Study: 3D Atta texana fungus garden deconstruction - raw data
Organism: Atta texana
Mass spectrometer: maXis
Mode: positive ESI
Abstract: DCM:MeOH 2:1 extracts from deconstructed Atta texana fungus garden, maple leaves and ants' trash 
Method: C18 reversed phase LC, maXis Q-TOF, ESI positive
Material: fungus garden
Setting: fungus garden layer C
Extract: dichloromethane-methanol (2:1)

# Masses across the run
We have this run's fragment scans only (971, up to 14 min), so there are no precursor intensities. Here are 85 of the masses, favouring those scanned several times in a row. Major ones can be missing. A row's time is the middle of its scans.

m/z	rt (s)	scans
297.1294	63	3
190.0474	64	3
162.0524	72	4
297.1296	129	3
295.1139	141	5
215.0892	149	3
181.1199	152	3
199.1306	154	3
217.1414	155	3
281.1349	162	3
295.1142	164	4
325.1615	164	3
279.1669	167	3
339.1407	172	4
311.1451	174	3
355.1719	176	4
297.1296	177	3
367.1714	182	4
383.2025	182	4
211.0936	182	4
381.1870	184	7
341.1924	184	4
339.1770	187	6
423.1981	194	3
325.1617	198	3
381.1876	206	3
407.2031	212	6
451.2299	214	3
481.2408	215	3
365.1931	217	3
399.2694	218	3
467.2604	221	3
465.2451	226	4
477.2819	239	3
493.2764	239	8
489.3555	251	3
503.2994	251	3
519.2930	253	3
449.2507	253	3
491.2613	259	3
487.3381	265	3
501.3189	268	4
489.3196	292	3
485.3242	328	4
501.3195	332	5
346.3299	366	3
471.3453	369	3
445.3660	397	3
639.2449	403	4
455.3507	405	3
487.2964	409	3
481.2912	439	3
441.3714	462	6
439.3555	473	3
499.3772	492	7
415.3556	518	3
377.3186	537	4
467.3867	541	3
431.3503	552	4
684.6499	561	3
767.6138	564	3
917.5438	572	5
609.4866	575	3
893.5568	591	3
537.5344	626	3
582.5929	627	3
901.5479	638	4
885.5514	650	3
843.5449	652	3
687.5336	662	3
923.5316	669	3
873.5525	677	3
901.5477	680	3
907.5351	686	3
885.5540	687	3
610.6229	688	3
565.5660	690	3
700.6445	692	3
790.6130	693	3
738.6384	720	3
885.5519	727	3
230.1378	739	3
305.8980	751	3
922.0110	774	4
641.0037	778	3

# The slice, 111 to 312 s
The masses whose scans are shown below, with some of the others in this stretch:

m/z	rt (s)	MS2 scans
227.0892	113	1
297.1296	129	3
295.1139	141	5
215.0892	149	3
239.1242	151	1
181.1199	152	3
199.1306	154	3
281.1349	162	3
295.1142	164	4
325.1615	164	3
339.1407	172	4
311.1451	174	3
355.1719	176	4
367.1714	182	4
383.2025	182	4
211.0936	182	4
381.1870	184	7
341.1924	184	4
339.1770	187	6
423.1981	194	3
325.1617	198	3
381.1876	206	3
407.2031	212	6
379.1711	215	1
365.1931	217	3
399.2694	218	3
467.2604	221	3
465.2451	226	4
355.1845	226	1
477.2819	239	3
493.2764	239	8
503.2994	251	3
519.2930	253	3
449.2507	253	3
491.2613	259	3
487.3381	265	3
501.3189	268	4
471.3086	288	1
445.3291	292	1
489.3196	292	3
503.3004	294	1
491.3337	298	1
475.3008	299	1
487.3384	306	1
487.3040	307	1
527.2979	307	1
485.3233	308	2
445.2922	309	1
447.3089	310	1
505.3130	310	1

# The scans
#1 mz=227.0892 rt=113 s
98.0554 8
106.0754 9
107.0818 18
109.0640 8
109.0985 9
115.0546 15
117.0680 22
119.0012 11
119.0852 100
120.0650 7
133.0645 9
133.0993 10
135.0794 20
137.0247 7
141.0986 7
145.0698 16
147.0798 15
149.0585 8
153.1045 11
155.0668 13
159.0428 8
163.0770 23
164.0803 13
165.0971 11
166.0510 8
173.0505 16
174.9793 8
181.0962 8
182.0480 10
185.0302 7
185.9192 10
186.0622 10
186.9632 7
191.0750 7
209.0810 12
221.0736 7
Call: Fragments with one fitting formula: 120.0650 C4H10NO3+, 119.0852 C9H11+, 115.0546 C9H7+. Formula candidates: C9H16NaO5+ 0.09.

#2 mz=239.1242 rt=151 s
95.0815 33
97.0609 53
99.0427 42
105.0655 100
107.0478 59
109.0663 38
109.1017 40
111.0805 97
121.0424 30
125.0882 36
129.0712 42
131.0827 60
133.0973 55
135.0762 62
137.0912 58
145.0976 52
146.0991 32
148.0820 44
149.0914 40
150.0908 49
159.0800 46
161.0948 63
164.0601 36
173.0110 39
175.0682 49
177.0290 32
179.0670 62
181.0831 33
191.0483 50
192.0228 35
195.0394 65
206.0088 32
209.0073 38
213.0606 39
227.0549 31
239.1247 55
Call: Ion formula C11H20NaO4+; adduct and structure open. This ion alone may not settle the call. Some main peaks are unassigned, so the spectrum may be mixed.

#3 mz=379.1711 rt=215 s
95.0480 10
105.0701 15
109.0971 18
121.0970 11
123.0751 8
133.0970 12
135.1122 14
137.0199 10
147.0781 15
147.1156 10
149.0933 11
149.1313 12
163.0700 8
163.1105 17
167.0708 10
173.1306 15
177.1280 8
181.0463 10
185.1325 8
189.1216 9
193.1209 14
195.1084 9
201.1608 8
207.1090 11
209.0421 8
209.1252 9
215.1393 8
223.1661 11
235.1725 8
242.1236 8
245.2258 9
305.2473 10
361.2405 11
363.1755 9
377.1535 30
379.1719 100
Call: Fragments with one fitting formula: 167.0708 C9H11O3+, 135.1122 C5H15N2O2+, 121.0970 C4H13N2O2+, 105.0701 C8H9+.

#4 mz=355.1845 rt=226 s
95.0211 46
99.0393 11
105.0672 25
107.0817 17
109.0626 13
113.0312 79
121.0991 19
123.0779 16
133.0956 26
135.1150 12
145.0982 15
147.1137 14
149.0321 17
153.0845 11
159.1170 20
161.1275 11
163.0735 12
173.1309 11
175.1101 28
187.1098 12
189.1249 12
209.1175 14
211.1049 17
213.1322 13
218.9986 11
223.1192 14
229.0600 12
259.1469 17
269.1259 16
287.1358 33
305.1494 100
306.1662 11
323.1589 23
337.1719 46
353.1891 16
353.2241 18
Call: Losses from the precursor: CH4O to 323.1589. Fragments with one fitting formula: 159.1170 C12H15+, 107.0817 C3H11N2O2+.

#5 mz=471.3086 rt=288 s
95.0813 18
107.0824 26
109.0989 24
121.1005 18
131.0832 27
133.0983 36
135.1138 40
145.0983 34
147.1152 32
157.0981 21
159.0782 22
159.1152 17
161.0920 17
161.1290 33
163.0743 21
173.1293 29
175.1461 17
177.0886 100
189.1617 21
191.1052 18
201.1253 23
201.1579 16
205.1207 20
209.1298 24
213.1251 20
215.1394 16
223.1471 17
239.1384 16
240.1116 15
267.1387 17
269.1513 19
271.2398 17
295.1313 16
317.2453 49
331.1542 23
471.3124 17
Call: Tentative composition C29H43O5+. This scan alone may not settle the call. Some main peaks are unassigned, so the spectrum may be mixed.

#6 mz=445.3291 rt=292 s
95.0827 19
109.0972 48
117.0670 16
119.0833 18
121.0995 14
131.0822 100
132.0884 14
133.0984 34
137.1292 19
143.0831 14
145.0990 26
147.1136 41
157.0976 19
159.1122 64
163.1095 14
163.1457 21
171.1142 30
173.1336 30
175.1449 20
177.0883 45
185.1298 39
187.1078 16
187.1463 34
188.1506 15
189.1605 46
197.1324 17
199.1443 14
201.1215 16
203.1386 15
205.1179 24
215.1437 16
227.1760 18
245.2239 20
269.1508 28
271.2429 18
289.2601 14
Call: Ion formula C28H45O4+; adduct and structure open. This scan alone may not settle the call. Some main peaks are unassigned, so the spectrum may be mixed.

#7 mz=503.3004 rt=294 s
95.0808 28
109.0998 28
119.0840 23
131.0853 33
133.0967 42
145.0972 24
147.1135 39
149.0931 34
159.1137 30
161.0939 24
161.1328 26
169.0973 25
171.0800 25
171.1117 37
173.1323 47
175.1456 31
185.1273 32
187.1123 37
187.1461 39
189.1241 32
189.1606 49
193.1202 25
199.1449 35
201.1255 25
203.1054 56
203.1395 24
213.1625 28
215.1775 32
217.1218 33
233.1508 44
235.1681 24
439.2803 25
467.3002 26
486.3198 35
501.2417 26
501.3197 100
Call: Ion formula C29H43O7+; adduct and structure open. This scan alone may not settle the call. Some main peaks are unassigned, so the spectrum may be mixed.

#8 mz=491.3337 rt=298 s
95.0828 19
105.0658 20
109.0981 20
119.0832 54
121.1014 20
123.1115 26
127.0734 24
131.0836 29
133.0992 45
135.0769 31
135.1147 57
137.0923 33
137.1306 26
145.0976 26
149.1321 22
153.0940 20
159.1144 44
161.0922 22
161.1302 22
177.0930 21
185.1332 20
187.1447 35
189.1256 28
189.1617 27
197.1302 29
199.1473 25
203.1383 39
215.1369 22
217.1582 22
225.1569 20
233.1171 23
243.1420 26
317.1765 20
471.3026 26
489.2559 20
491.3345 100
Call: Tentative composition C29H47O6+. This scan alone may not settle the call. Some main peaks are unassigned, so the spectrum may be mixed.

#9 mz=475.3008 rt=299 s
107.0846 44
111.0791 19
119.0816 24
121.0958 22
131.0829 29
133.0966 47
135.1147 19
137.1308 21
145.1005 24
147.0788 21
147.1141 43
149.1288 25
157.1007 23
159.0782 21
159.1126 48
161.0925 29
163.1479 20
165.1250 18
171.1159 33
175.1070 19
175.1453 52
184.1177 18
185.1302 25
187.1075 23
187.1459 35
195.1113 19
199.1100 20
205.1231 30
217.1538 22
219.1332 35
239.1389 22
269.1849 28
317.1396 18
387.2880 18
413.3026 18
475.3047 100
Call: Tentative composition C26H44NaO6+. This scan alone may not settle the call.
Peak assignments: 107.0846: C8H11+; 145.1005: C11H13+; 147.0788: C8H12NaO+; 157.1007: C12H13+; 159.0782: C9H12NaO+; 163.1479: C12H19+; 165.1250: C9H18NaO+; 171.1159: C13H15+; 199.1100: C12H16NaO+; 205.1231: C13H17O2+; 413.3026: C25H42NaO3+ (loss of CH2O3); 475.3047: C26H44NaO6+ precursor

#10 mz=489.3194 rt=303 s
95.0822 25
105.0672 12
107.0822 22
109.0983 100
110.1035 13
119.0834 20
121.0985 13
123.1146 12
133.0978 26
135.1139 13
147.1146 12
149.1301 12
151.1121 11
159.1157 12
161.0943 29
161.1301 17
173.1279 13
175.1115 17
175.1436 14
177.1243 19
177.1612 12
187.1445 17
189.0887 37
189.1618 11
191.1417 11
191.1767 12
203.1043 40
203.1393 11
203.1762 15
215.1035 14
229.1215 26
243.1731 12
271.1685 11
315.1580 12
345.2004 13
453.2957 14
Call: Tentative composition C29H45O6+. This scan alone may not settle the call. Some main peaks are unassigned, so the spectrum may be mixed.

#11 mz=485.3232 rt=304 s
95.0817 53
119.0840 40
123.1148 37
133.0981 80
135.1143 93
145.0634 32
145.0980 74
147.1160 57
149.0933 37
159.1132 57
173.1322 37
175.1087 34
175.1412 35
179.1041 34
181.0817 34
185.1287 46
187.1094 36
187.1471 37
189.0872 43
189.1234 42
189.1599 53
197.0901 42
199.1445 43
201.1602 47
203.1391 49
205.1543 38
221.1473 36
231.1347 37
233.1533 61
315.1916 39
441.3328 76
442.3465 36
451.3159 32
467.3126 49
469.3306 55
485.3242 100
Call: Ion formula C30H45O5+; adduct and structure open. This scan alone may not settle the call. Some main peaks are unassigned, so the spectrum may be mixed.

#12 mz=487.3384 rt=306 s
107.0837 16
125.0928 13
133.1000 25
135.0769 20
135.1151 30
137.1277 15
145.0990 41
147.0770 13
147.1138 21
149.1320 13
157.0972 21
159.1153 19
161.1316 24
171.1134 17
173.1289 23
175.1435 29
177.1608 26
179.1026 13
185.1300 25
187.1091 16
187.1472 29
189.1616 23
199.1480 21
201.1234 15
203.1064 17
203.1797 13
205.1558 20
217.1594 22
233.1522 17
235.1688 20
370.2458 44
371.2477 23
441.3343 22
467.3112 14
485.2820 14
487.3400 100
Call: Tentative composition C30H47O5+. This scan alone may not settle the call. Some main peaks are unassigned, so the spectrum may be mixed.

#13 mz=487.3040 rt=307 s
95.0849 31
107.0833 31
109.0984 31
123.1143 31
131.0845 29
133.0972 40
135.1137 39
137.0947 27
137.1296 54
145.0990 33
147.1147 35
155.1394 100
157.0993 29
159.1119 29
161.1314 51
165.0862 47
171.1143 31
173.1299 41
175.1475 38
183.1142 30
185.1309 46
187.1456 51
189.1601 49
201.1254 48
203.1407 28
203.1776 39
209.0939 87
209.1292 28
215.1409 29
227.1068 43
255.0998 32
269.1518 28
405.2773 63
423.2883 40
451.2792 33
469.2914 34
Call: Tentative composition C29H43O6+. This scan alone may not settle the call. Some main peaks are unassigned, so the spectrum may be mixed.

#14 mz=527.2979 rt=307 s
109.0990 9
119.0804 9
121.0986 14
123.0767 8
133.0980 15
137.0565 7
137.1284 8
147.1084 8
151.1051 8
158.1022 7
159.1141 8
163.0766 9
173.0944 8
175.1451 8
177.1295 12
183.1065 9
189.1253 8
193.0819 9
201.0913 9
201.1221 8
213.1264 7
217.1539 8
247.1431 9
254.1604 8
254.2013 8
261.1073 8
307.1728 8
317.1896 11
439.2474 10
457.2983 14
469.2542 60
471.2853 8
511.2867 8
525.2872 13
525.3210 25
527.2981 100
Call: Tentative composition C29H44NaO7+.

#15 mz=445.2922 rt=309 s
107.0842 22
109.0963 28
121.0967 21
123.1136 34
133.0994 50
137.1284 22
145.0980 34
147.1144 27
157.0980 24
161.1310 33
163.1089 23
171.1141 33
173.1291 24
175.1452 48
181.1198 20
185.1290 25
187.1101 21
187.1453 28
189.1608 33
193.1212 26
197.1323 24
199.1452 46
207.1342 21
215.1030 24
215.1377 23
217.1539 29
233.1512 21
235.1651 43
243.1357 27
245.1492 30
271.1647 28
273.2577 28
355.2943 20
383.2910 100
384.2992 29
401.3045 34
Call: Tentative composition C27H41O5+. This scan alone may not settle the call. Some main peaks are unassigned, so the spectrum may be mixed.

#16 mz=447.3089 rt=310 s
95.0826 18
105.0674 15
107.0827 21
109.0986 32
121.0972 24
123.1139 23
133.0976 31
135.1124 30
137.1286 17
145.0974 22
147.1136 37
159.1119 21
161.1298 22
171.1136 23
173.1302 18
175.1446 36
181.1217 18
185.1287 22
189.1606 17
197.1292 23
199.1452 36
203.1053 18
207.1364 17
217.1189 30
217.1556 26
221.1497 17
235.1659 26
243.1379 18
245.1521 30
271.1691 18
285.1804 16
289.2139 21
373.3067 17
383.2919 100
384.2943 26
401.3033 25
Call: Ion formula C27H43O5+; adduct and structure open. This scan alone may not settle the call. Some main peaks are unassigned, so the spectrum may be mixed.

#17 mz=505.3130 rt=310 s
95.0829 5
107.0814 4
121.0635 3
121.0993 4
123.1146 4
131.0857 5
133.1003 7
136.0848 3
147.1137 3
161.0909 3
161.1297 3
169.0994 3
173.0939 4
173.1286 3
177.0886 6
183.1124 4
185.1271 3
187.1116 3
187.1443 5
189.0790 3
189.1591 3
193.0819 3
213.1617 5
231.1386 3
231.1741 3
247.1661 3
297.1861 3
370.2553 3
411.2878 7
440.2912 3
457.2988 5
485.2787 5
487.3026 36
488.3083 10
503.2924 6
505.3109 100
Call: Tentative composition C27H46NaO7+. Likely class: Steroids and steroid derivatives.
Peak assignments: 131.0857: C10H11+; 173.0939: C10H14NaO+; 177.0886: C9H14NaO2+; 187.1116: C13H15O+; 231.1386: C15H19O2+; 231.1741: C16H23O+; 247.1661: C14H24NaO2+; 487.3026: C27H44NaO6+ (loss of H2O); 505.3109: C27H46NaO7+ precursor

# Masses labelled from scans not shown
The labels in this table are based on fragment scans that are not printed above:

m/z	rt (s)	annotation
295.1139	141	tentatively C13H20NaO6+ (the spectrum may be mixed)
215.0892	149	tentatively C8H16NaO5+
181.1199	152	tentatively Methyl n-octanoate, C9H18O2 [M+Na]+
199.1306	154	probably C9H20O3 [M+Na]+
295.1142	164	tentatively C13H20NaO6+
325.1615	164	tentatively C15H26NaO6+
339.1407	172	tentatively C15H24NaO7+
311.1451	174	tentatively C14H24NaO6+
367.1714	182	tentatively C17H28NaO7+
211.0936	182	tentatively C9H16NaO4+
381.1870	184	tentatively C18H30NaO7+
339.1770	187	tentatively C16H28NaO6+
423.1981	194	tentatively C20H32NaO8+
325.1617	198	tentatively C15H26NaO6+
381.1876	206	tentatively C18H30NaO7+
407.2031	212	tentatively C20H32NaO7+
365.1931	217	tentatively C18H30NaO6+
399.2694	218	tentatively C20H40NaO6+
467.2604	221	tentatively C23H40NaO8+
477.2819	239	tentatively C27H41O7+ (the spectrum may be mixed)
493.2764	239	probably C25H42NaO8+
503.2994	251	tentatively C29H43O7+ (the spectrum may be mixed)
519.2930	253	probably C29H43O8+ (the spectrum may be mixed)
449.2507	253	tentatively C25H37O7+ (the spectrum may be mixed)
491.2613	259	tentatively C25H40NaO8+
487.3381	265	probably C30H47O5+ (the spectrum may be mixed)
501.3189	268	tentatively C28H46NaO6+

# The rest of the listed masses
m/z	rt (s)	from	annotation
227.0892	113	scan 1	no label
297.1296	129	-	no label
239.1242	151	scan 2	probably C11H20NaO4+ (the spectrum may be mixed)
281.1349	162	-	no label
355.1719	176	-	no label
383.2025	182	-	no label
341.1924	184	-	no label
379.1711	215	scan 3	no label
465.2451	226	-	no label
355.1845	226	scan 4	no label
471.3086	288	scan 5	tentatively C29H43O5+ (the spectrum may be mixed)
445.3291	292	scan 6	probably C28H45O4+ (the spectrum may be mixed)
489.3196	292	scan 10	tentatively C29H45O6+ (the spectrum may be mixed)
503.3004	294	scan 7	probably C29H43O7+ (the spectrum may be mixed)
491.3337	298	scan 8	tentatively C29H47O6+ (the spectrum may be mixed)
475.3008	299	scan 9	tentatively C26H44NaO6+
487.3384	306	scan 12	tentatively C30H47O5+ (the spectrum may be mixed)
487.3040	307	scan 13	tentatively C29H43O6+ (the spectrum may be mixed)
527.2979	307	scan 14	tentatively C29H44NaO7+
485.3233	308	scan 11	probably C30H45O5+ (the spectrum may be mixed)
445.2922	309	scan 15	tentatively C27H41O5+ (the spectrum may be mixed)
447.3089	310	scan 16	probably C27H43O5+ (the spectrum may be mixed)
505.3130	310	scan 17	tentatively C27H46NaO7+